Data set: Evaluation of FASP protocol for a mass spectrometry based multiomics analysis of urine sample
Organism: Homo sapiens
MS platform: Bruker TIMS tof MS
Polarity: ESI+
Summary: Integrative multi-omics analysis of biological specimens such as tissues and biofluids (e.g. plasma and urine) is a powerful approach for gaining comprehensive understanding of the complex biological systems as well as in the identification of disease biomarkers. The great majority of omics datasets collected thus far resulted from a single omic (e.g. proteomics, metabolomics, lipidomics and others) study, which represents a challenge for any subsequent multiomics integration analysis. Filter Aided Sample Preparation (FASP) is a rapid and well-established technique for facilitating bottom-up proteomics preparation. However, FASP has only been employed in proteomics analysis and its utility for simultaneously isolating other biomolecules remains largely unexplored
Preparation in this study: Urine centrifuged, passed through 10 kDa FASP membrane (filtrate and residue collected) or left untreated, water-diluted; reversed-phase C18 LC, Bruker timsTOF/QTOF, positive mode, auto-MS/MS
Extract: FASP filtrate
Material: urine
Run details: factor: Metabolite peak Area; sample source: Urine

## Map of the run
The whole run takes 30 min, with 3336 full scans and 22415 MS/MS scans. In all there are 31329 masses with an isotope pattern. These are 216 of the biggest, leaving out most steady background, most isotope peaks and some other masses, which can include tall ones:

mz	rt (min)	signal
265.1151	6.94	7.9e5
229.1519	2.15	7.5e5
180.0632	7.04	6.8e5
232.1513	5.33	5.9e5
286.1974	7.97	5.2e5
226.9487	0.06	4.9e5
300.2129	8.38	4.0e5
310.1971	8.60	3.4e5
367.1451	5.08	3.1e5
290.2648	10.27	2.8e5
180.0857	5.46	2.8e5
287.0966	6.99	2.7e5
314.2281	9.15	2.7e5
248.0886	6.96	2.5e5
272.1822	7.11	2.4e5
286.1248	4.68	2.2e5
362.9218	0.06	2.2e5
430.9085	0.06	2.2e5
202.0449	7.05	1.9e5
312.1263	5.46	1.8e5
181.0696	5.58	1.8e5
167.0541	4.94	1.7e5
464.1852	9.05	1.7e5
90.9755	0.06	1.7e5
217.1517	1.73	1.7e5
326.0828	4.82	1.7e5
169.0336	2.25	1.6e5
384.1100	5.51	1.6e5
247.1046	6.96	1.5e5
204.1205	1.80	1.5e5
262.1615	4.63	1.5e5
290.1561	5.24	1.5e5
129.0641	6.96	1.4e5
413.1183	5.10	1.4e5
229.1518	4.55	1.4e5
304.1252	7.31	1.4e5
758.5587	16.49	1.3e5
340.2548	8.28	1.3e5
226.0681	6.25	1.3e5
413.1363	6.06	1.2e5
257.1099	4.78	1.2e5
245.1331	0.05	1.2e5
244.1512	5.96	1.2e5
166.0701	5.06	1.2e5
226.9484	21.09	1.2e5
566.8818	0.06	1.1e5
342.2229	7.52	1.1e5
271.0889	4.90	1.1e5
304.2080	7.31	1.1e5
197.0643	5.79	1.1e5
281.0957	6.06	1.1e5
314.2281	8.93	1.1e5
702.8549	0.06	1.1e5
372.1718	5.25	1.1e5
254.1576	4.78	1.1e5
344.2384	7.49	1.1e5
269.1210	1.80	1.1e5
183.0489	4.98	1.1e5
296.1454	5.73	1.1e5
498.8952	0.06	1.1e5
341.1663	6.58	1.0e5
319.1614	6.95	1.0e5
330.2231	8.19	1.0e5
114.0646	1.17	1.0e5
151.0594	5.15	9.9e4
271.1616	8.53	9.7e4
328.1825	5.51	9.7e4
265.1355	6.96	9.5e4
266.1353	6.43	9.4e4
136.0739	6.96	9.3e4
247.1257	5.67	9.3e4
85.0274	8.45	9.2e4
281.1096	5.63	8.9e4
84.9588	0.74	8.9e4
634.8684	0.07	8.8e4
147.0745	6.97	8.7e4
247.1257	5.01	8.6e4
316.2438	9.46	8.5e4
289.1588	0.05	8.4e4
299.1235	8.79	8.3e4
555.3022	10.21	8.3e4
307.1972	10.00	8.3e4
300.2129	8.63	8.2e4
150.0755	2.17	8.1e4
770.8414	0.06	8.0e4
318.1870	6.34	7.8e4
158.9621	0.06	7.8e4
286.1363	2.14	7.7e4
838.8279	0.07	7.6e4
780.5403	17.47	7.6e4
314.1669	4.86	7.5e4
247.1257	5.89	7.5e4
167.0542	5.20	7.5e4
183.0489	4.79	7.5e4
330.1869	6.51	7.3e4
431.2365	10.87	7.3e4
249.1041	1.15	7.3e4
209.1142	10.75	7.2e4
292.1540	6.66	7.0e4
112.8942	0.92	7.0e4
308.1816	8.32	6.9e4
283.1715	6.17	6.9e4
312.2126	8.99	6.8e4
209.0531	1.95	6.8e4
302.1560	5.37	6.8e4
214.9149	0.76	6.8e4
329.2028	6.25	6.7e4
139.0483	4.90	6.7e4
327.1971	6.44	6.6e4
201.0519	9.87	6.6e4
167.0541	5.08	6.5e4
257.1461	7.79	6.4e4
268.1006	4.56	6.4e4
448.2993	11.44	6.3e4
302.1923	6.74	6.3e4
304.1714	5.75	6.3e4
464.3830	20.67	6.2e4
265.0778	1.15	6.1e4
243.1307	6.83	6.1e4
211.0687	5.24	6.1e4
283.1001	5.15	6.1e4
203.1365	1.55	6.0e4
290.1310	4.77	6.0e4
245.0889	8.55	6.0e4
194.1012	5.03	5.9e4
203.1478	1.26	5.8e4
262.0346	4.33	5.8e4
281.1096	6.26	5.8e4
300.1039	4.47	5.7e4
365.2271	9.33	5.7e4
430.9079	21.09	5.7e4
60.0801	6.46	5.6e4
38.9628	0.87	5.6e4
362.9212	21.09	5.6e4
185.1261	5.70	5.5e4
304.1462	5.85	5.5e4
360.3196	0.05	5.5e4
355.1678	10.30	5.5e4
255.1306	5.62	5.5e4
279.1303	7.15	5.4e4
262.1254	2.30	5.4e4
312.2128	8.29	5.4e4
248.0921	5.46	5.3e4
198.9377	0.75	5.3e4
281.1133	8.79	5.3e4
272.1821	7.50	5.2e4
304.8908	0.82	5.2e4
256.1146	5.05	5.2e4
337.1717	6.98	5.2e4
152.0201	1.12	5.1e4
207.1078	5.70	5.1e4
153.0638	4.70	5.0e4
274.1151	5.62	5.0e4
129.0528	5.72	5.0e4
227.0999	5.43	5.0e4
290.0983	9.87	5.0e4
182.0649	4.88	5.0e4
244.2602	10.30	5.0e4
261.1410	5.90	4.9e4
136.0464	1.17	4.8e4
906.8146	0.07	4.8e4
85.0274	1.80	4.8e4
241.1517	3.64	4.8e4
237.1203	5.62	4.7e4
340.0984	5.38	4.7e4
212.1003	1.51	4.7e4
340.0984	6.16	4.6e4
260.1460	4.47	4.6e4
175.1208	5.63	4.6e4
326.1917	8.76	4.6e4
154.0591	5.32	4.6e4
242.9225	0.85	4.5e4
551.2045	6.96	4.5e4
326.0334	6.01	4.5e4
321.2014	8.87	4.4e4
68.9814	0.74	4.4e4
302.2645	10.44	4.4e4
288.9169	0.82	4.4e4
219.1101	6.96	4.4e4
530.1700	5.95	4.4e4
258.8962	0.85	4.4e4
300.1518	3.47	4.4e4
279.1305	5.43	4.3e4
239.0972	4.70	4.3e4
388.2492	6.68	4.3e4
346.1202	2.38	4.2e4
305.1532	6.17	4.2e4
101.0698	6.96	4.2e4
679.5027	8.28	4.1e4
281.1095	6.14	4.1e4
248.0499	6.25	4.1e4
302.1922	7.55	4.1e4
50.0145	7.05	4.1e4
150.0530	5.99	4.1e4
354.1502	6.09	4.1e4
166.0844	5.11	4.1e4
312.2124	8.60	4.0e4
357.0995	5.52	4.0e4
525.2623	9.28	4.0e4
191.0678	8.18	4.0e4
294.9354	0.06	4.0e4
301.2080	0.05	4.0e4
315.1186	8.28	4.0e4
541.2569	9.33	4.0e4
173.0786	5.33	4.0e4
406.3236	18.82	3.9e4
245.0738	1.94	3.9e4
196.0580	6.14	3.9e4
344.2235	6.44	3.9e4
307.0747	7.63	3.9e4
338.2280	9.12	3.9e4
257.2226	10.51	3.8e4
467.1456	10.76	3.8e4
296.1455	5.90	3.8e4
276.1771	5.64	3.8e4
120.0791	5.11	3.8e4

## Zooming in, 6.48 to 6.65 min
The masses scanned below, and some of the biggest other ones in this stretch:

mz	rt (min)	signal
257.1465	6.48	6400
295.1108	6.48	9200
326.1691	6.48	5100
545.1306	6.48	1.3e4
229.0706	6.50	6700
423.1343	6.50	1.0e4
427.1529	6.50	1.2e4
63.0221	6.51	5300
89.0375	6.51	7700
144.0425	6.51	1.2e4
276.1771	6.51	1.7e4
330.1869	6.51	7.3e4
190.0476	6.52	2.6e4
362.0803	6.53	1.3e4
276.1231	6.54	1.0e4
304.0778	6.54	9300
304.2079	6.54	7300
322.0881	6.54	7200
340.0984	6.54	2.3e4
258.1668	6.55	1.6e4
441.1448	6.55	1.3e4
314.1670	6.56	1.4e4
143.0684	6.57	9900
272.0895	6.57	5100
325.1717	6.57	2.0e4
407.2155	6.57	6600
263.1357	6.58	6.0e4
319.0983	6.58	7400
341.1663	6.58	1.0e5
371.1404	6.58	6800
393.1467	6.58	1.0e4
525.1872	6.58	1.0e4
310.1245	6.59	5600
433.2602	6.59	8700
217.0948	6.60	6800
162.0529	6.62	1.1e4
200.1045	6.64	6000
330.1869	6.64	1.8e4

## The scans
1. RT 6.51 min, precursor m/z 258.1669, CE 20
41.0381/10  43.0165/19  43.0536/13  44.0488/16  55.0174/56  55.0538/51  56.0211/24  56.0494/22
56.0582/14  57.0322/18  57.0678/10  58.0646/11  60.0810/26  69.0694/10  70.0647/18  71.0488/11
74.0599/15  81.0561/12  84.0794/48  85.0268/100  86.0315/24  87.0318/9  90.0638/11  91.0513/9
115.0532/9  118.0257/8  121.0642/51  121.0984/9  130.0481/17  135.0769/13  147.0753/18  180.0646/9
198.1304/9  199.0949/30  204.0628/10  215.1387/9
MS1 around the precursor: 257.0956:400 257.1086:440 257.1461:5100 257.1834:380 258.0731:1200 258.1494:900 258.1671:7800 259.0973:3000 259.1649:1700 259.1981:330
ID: acylcarnitine; CAR 6:1; C13H23NO4; [M+H]+.
Annotated peaks: 41.0381: C3H5+; 43.0165: C2H3O+; 43.0536: C3H7+; 44.0488: C2H6N+; 55.0174: C3H3O+; 55.0538: C4H7+; 56.0494: C3H6N+; 57.0322: C3H5O+; 57.0678: C4H9+; 58.0646: C3H8N+; 60.0810: C3H10N+; 69.0694: C5H9+; 70.0647: C4H8N+; 71.0488: C4H7O+; 74.0599: C3H8NO+; 84.0794: C5H10N+; 85.0268: C4H5O2+; 115.0532: C9H7+; 121.0642: C8H9O+; 130.0481: C5H8NO3+; 199.0949: C10H15O4+ (C3H9N lost)

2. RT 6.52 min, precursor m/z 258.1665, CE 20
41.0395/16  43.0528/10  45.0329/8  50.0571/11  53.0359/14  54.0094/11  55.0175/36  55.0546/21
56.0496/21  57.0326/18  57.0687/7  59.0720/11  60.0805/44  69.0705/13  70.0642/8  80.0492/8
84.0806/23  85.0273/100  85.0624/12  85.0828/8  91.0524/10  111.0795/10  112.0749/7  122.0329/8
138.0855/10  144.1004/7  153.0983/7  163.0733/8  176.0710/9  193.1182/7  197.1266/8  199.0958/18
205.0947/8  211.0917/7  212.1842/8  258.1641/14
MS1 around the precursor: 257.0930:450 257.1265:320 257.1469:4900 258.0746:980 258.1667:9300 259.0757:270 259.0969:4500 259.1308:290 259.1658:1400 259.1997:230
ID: Tentative composition C13H24NO4+.
Annotated peaks: 41.0395: C3H5+; 43.0528: C3H7+; 45.0329: C2H5O+; 55.0175: C3H3O+; 55.0546: C4H7+; 56.0496: C3H6N+; 57.0326: C3H5O+; 57.0687: C4H9+; 60.0805: C3H10N+; 69.0705: C5H9+; 70.0642: C4H8N+; 80.0492: C5H6N+; 84.0806: C5H10N+; 85.0273: C4H5O2+; 91.0524: C7H7+; 111.0795: C7H11O+; 112.0749: C6H10NO+; 144.1004: C7H14NO2+; 163.0733: C10H11O2+; 199.0958: C10H15O4+ (C3H9N lost)

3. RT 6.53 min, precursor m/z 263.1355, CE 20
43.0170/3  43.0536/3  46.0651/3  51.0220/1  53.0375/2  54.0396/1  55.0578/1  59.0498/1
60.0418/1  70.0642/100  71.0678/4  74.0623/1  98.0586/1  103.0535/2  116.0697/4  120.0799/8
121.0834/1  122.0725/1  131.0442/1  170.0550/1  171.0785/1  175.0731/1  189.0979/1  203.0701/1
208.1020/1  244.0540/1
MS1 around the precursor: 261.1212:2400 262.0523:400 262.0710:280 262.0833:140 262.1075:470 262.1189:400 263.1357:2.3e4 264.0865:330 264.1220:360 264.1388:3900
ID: Ion formula C14H19N2O3+; adduct and structure open. Likely class: Carboxylic acids and derivatives.
Annotated peaks: 70.0642: C4H8N+; 116.0697: C5H10NO2+; 120.0799: C8H10N+

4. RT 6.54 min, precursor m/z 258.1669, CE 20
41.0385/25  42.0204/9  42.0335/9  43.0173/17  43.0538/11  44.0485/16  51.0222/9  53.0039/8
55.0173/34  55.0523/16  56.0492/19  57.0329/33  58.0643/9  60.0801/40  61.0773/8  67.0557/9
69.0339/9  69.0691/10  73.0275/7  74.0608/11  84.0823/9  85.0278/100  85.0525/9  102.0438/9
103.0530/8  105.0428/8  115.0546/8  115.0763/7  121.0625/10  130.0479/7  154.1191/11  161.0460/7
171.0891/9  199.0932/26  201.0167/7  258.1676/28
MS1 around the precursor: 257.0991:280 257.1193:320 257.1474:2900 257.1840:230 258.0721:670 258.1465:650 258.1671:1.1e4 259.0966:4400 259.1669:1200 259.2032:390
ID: Level 3: CAR 6:1 | C13H23NO4 | [M+H]+.
Annotated peaks: 41.0385: C3H5+; 42.0335: C2H4N+; 43.0173: C2H3O+; 43.0538: C3H7+; 44.0485: C2H6N+; 51.0222: C4H3+; 55.0173: C3H3O+; 55.0523: C4H7+; 56.0492: C3H6N+; 57.0329: C3H5O+; 58.0643: C3H8N+; 60.0801: C3H10N+; 67.0557: C5H7+; 69.0339: C4H5O+; 69.0691: C5H9+; 73.0275: C3H5O2+; 74.0608: C3H8NO+; 84.0823: C5H10N+; 85.0278: C4H5O2+; 103.0530: C8H7+; 115.0546: C9H7+; 115.0763: C6H11O2+; 121.0625: C8H9O+; 130.0479: C5H8NO3+; 199.0932: C10H15O4+ (C3H9N lost); 258.1676: C13H24NO4+ (precursor)

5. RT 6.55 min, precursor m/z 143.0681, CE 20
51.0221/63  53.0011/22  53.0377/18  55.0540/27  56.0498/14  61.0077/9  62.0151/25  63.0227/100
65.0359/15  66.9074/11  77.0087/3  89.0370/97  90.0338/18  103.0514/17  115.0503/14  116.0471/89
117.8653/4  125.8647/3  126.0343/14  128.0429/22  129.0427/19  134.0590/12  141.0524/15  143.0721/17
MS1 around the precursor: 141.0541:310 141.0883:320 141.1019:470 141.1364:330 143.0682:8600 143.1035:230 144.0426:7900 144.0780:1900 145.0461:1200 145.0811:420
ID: Tentative composition C7H11O3+.
Annotated peaks: 51.0221: C4H3+ (C3H8O3 lost); 53.0011: C3HO+ (C4H10O2 lost); 53.0377: C4H5+ (C3H6O3 lost); 55.0540: C4H7+ (C3H4O3 lost); 63.0227: C5H3+; 89.0370: C7H5+ (3 H2O lost)

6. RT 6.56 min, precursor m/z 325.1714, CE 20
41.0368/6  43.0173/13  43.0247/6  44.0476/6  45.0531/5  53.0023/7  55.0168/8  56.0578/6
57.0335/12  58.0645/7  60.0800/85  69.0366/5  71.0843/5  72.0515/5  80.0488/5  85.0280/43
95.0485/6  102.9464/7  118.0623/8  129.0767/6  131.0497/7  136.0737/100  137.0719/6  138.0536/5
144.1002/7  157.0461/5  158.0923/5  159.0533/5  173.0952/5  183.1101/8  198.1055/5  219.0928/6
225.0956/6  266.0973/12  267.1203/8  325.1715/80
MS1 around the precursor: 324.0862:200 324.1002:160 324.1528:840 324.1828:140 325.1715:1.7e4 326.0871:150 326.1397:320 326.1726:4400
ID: Losses from the precursor: C3H9N to 266.0973. Low-mass fragments fit 71.0843 C5H11+, 60.0800 C3H10N+, 58.0645 C3H8N+, 57.0335 C3H5O+, 55.0168 C3H3O+, 44.0476 C2H6N+, 43.0173 C2H3O+, 41.0368 C3H5+.

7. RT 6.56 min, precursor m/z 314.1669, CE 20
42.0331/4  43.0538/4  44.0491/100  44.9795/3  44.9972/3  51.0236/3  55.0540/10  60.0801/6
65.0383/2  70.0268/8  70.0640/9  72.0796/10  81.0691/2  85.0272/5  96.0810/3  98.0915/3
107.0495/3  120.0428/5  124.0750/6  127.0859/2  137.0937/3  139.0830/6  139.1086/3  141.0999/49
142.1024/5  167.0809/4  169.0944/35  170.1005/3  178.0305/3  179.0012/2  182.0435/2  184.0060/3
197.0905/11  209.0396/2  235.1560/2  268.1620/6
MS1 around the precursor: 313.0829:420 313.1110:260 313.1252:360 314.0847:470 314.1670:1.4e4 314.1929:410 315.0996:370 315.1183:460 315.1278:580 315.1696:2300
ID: Low-mass fragments fit 72.0796 C4H10N+, 70.0640 C4H8N+, 70.0268 C3H4NO+, 60.0801 C3H10N+, 55.0540 C4H7+, 44.0491 C2H6N+. Candidate ion formulas, none certain: C14H24N3O5+, score 0.26.

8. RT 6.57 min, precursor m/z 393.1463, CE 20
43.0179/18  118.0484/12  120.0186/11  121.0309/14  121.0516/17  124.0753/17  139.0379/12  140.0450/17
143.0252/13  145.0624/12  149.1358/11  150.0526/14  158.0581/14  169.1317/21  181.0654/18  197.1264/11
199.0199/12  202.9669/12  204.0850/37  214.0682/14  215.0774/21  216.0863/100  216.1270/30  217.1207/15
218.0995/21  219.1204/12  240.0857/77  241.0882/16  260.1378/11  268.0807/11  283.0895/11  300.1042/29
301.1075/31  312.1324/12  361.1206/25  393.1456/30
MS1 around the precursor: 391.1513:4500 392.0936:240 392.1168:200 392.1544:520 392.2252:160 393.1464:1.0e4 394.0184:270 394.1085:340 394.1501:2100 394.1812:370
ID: Losses from the precursor: CH4O to 361.1206. Low-mass fragments fit 118.0484 C4H8NO3+, 43.0179 C2H3O+. Candidate ion formulas, none certain: C19H25N2O5S+, score 0.35.

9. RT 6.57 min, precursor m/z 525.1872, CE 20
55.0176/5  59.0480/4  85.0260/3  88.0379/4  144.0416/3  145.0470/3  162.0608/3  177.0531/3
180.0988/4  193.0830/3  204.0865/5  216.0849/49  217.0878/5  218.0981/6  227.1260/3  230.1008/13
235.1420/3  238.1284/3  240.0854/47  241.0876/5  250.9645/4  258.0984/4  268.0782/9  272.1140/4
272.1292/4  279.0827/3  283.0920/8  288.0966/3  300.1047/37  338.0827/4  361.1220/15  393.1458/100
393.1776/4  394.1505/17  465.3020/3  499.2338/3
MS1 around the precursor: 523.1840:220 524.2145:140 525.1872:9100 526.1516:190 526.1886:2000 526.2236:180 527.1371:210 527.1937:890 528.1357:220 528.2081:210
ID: Tentatively COC(=O)NC(C(=O)OC)C(O)Cc1c(C)nc2n(C)c3c(ncn3C3OC(CO)C(O)C3O)c(=O)n12 (C21H28N6O10, [M+H]+).
Possible structures for C21H28N6O10 [M+H]+ (probability): 0.54 COC(=O)NC(C(=O)OC)C(O)Cc1c(C)nc2n(C)c3c(ncn3C3OC(CO)C(O)C3O)c(=O)n12; 0.46 not listed
Annotated peaks: 55.0176: C3H3O+; 88.0379: C3H6NO2+

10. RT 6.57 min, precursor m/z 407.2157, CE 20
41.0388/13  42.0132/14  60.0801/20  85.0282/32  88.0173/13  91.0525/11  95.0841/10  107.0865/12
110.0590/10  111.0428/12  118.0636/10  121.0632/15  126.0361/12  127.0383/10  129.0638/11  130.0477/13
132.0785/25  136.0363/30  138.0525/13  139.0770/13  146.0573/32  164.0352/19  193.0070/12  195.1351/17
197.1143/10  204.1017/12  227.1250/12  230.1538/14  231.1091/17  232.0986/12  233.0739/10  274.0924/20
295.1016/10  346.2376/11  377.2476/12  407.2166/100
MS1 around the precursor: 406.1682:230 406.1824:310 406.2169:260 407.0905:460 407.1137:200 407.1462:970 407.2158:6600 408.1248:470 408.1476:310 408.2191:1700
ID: Low-mass fragments fit 107.0865 C8H11+, 60.0801 C3H10N+, 41.0388 C3H5+. Candidate ion formulas, none certain: C21H31N2O6+, score 0.25.

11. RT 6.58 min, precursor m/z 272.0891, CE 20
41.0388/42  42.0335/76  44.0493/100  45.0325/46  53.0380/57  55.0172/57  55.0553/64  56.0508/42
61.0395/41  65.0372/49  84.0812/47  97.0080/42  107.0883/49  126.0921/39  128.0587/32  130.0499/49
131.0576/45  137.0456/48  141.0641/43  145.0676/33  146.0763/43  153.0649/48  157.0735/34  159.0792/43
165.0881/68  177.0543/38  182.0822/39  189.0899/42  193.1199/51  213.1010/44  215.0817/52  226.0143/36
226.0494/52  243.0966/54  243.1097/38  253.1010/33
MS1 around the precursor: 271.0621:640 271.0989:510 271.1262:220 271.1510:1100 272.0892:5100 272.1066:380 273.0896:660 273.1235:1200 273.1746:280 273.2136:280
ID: Losses from the precursor: C2H6O to 226.0494. Low-mass fragments fit 84.0812 C5H10N+, 56.0508 C3H6N+, 55.0553 C4H7+, 55.0172 C3H3O+, 45.0325 C2H5O+, 44.0493 C2H6N+, 42.0335 C2H4N+, 41.0388 C3H5+.

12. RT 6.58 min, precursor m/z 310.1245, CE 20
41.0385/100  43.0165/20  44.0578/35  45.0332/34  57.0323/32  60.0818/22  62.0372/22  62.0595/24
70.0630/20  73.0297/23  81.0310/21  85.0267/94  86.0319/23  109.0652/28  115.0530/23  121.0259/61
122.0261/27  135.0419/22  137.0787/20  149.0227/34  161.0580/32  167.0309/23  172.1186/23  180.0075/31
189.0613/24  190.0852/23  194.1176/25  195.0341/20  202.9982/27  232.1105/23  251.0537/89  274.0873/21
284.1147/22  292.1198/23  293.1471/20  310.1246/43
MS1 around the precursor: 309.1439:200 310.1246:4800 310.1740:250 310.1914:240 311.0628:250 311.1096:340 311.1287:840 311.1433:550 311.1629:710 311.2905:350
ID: Tentative composition C15H20NO6+. A better scan would help confirm this.
Annotated peaks: 41.0385: C3H5+; 43.0165: C2H3O+; 45.0332: C2H5O+; 57.0323: C3H5O+; 60.0818: C3H10N+; 62.0595: C2H8NO+; 70.0630: C4H8N+; 73.0297: C3H5O2+; 85.0267: C4H5O2+; 109.0652: C7H9O+; 115.0530: C9H7+; 121.0259: C7H5O2+; 135.0419: C8H7O2+; 137.0787: C5H13O4+; 149.0227: C8H5O3+; 161.0580: C10H9O2+; 190.0852: C11H12NO2+; 194.1176: C11H16NO2+; 251.0537: C12H11O6+ (C3H9N lost); 284.1147: C13H18NO6+ (C2H2 lost); 292.1198: C15H18NO5+ (H2O lost); 310.1246: C15H20NO6+ (precursor)

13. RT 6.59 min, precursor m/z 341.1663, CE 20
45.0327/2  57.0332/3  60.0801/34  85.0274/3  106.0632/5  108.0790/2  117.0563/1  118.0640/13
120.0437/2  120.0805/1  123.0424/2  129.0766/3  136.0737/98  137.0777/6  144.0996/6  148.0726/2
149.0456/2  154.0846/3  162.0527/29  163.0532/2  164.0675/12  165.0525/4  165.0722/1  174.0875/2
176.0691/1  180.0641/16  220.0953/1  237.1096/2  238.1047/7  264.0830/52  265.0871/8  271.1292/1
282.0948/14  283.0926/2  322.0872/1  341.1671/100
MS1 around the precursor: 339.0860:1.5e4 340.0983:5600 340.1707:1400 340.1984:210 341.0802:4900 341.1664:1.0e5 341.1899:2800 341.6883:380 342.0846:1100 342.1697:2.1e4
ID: Tentative composition C16H25N2O6+.
Annotated peaks: 60.0801: C3H10N+; 106.0632: C7H8N+; 118.0640: C8H8N+; 136.0737: C8H10NO+; 144.0996: C7H14NO2+; 162.0527: C9H8NO2+; 165.0525: C9H9O3+; 180.0641: C9H10NO3+; 238.1047: C12H16NO4+; 264.0830: C13H14NO5+; 282.0948: C13H16NO6+ (C3H9N lost); 341.1671: C16H25N2O6+ (precursor)

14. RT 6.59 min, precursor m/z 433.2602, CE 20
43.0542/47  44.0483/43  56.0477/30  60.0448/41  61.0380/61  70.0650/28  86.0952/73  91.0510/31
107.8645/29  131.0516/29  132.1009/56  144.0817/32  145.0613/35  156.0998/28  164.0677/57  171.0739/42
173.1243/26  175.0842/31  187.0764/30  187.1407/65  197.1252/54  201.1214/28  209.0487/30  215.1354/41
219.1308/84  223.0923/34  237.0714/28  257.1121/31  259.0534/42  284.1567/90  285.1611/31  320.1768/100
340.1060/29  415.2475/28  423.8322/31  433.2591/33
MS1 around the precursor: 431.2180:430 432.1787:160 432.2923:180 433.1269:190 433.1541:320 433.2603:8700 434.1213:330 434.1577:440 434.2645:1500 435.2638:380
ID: Tentative composition C19H37N4O7+. A better scan would help confirm this.
Annotated peaks: 43.0542: C3H7+; 44.0483: C2H6N+; 56.0477: C3H6N+; 60.0448: C2H6NO+; 70.0650: C4H8N+; 86.0952: C5H12N+; 91.0510: C2H7N2O2+; 132.1009: C6H14NO2+; 144.0817: C10H10N+; 145.0613: C5H9N2O3+; 171.0739: C7H11N2O3+; 175.0842: C10H11N2O+; 187.0764: C12H11O2+; 201.1214: C9H17N2O3+; 209.0487: C4H9N4O6+; 215.1354: C10H19N2O3+; 219.1308: C9H19N2O4+; 223.0923: C7H15N2O6+; 257.1121: C11H17N2O5+; 320.1768: C13H26N3O6+; 433.2591: C19H37N4O7+ (precursor)

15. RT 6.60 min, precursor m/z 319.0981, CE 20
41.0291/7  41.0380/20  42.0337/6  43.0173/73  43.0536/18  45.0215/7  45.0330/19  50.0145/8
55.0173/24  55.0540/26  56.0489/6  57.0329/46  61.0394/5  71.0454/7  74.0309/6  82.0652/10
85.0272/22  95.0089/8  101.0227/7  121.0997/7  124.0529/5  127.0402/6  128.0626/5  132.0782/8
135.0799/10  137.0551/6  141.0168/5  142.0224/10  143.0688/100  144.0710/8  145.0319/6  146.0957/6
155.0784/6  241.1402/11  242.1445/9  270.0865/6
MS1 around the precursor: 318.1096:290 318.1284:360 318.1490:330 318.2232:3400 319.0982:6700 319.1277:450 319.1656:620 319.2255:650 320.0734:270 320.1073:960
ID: Losses from the precursor: C6H8O6 to 143.0688. Low-mass fragments fit 82.0652 C5H8N+, 57.0329 C3H5O+, 56.0489 C3H6N+, 55.0540 C4H7+, 55.0173 C3H3O+, 45.0330 C2H5O+, 43.0536 C3H7+, 43.0173 C2H3O+, 42.0337 C2H4N+, 41.0380 C3H5+.

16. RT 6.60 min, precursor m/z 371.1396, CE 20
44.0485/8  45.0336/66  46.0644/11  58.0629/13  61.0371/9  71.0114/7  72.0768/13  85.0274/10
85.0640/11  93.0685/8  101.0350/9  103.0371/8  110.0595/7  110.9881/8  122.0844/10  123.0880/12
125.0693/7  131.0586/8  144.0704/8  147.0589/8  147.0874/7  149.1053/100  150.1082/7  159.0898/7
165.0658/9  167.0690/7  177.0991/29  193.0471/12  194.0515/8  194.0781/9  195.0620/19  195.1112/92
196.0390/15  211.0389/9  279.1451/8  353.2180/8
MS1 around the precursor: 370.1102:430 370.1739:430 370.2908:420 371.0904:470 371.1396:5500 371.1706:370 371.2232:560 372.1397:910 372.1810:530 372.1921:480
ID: Losses from the precursor: C6H8O6 to 195.1112. Low-mass fragments fit 103.0371 C4H7O3+, 71.0114 C3H3O2+, 58.0629 C3H8N+, 46.0644 C2H8N+, 45.0336 C2H5O+, 44.0485 C2H6N+.

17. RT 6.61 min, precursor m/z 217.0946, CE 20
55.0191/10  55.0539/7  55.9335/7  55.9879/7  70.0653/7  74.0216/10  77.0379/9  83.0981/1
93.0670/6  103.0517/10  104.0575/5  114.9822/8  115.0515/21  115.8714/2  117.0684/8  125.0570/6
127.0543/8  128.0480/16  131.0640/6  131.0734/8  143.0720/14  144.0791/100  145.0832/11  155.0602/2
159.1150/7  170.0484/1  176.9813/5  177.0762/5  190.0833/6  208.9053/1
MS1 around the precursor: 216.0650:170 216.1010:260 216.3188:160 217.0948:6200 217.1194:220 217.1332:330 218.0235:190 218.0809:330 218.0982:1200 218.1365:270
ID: Tentative composition C12H13N2O2+.
Annotated peaks: 55.0191: C3H3O+; 55.0539: C4H7+; 70.0653: C4H8N+; 74.0216: C2H4NO2+; 77.0379: C6H5+; 115.0515: C4H7N2O2+; 117.0684: C9H9+; 127.0543: C10H7+ (C2H6N2O2 lost); 128.0480: C9H6N+ (C3H7NO2 lost); 144.0791: C10H10N+ (C2H3NO2 lost); 190.0833: C11H12NO2+ (HCN lost)

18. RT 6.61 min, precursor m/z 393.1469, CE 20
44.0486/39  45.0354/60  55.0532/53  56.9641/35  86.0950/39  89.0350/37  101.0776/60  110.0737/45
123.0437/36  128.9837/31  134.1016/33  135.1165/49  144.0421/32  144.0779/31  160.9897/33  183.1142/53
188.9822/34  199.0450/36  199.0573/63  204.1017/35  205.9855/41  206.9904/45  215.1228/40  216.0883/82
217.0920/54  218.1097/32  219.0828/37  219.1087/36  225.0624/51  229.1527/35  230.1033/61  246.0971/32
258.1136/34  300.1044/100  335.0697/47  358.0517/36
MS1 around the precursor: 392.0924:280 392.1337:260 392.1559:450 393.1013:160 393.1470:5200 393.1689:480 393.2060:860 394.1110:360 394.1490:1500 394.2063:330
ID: Comes out with scan 9, whose fragments include this mass, so it may be a piece broken off in the ion source. Going by this scan only: Low-mass fragments fit 86.0950 C5H12N+, 55.0532 C4H7+, 44.0486 C2H6N+. Candidate ion formulas, none certain: C15H25N2O10+, score 0.10.

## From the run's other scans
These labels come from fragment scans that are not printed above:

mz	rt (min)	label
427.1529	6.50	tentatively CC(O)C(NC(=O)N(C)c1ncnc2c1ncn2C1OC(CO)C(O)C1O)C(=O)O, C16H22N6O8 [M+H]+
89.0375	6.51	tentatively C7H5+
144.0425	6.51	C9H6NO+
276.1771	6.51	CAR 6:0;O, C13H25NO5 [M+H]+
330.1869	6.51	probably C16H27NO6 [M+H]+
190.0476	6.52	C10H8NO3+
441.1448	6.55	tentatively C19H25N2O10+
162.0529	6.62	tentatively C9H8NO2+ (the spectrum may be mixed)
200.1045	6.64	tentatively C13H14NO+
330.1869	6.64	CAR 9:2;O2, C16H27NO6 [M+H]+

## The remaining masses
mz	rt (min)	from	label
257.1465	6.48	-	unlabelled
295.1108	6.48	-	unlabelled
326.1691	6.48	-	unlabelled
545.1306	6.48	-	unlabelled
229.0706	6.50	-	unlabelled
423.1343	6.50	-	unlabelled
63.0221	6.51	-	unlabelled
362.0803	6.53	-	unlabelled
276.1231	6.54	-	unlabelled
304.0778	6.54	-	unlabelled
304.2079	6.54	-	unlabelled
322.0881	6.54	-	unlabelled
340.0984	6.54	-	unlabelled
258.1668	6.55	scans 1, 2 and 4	CAR 6:1, C13H23NO4 [M+H]+
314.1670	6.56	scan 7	unlabelled
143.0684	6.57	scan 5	tentatively C7H11O3+
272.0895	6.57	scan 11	unlabelled
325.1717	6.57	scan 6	unlabelled
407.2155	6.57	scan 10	unlabelled
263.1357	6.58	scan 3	C14H19N2O3+
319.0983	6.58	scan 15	unlabelled
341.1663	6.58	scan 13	tentatively C16H25N2O6+
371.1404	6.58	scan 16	unlabelled
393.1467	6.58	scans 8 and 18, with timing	probably an in-source fragment of the molecule that gives 525.1872 (C21H28N6O10)
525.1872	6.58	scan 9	tentatively COC(=O)NC(C(=O)OC)C(O)Cc1c(C)nc2n(C)c3c(ncn3C3OC(CO)C(O)C3O)c(=O)n12, C21H28N6O10 [M+H]+
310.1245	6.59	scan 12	tentatively C15H20NO6+
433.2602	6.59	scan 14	tentatively C19H37N4O7+
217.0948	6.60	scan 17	tentatively C12H13N2O2+

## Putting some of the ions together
- At 6.58 min, 2 masses probably come from one molecule, tentatively COC(=O)NC(C(=O)OC)C(O)Cc1c(C)nc2n(C)c3c(ncn3C3OC(CO)C(O)C3O)c(=O)n12 (C21H28N6O10): 525.1872 [M+H]+ and 393.1467 fragment.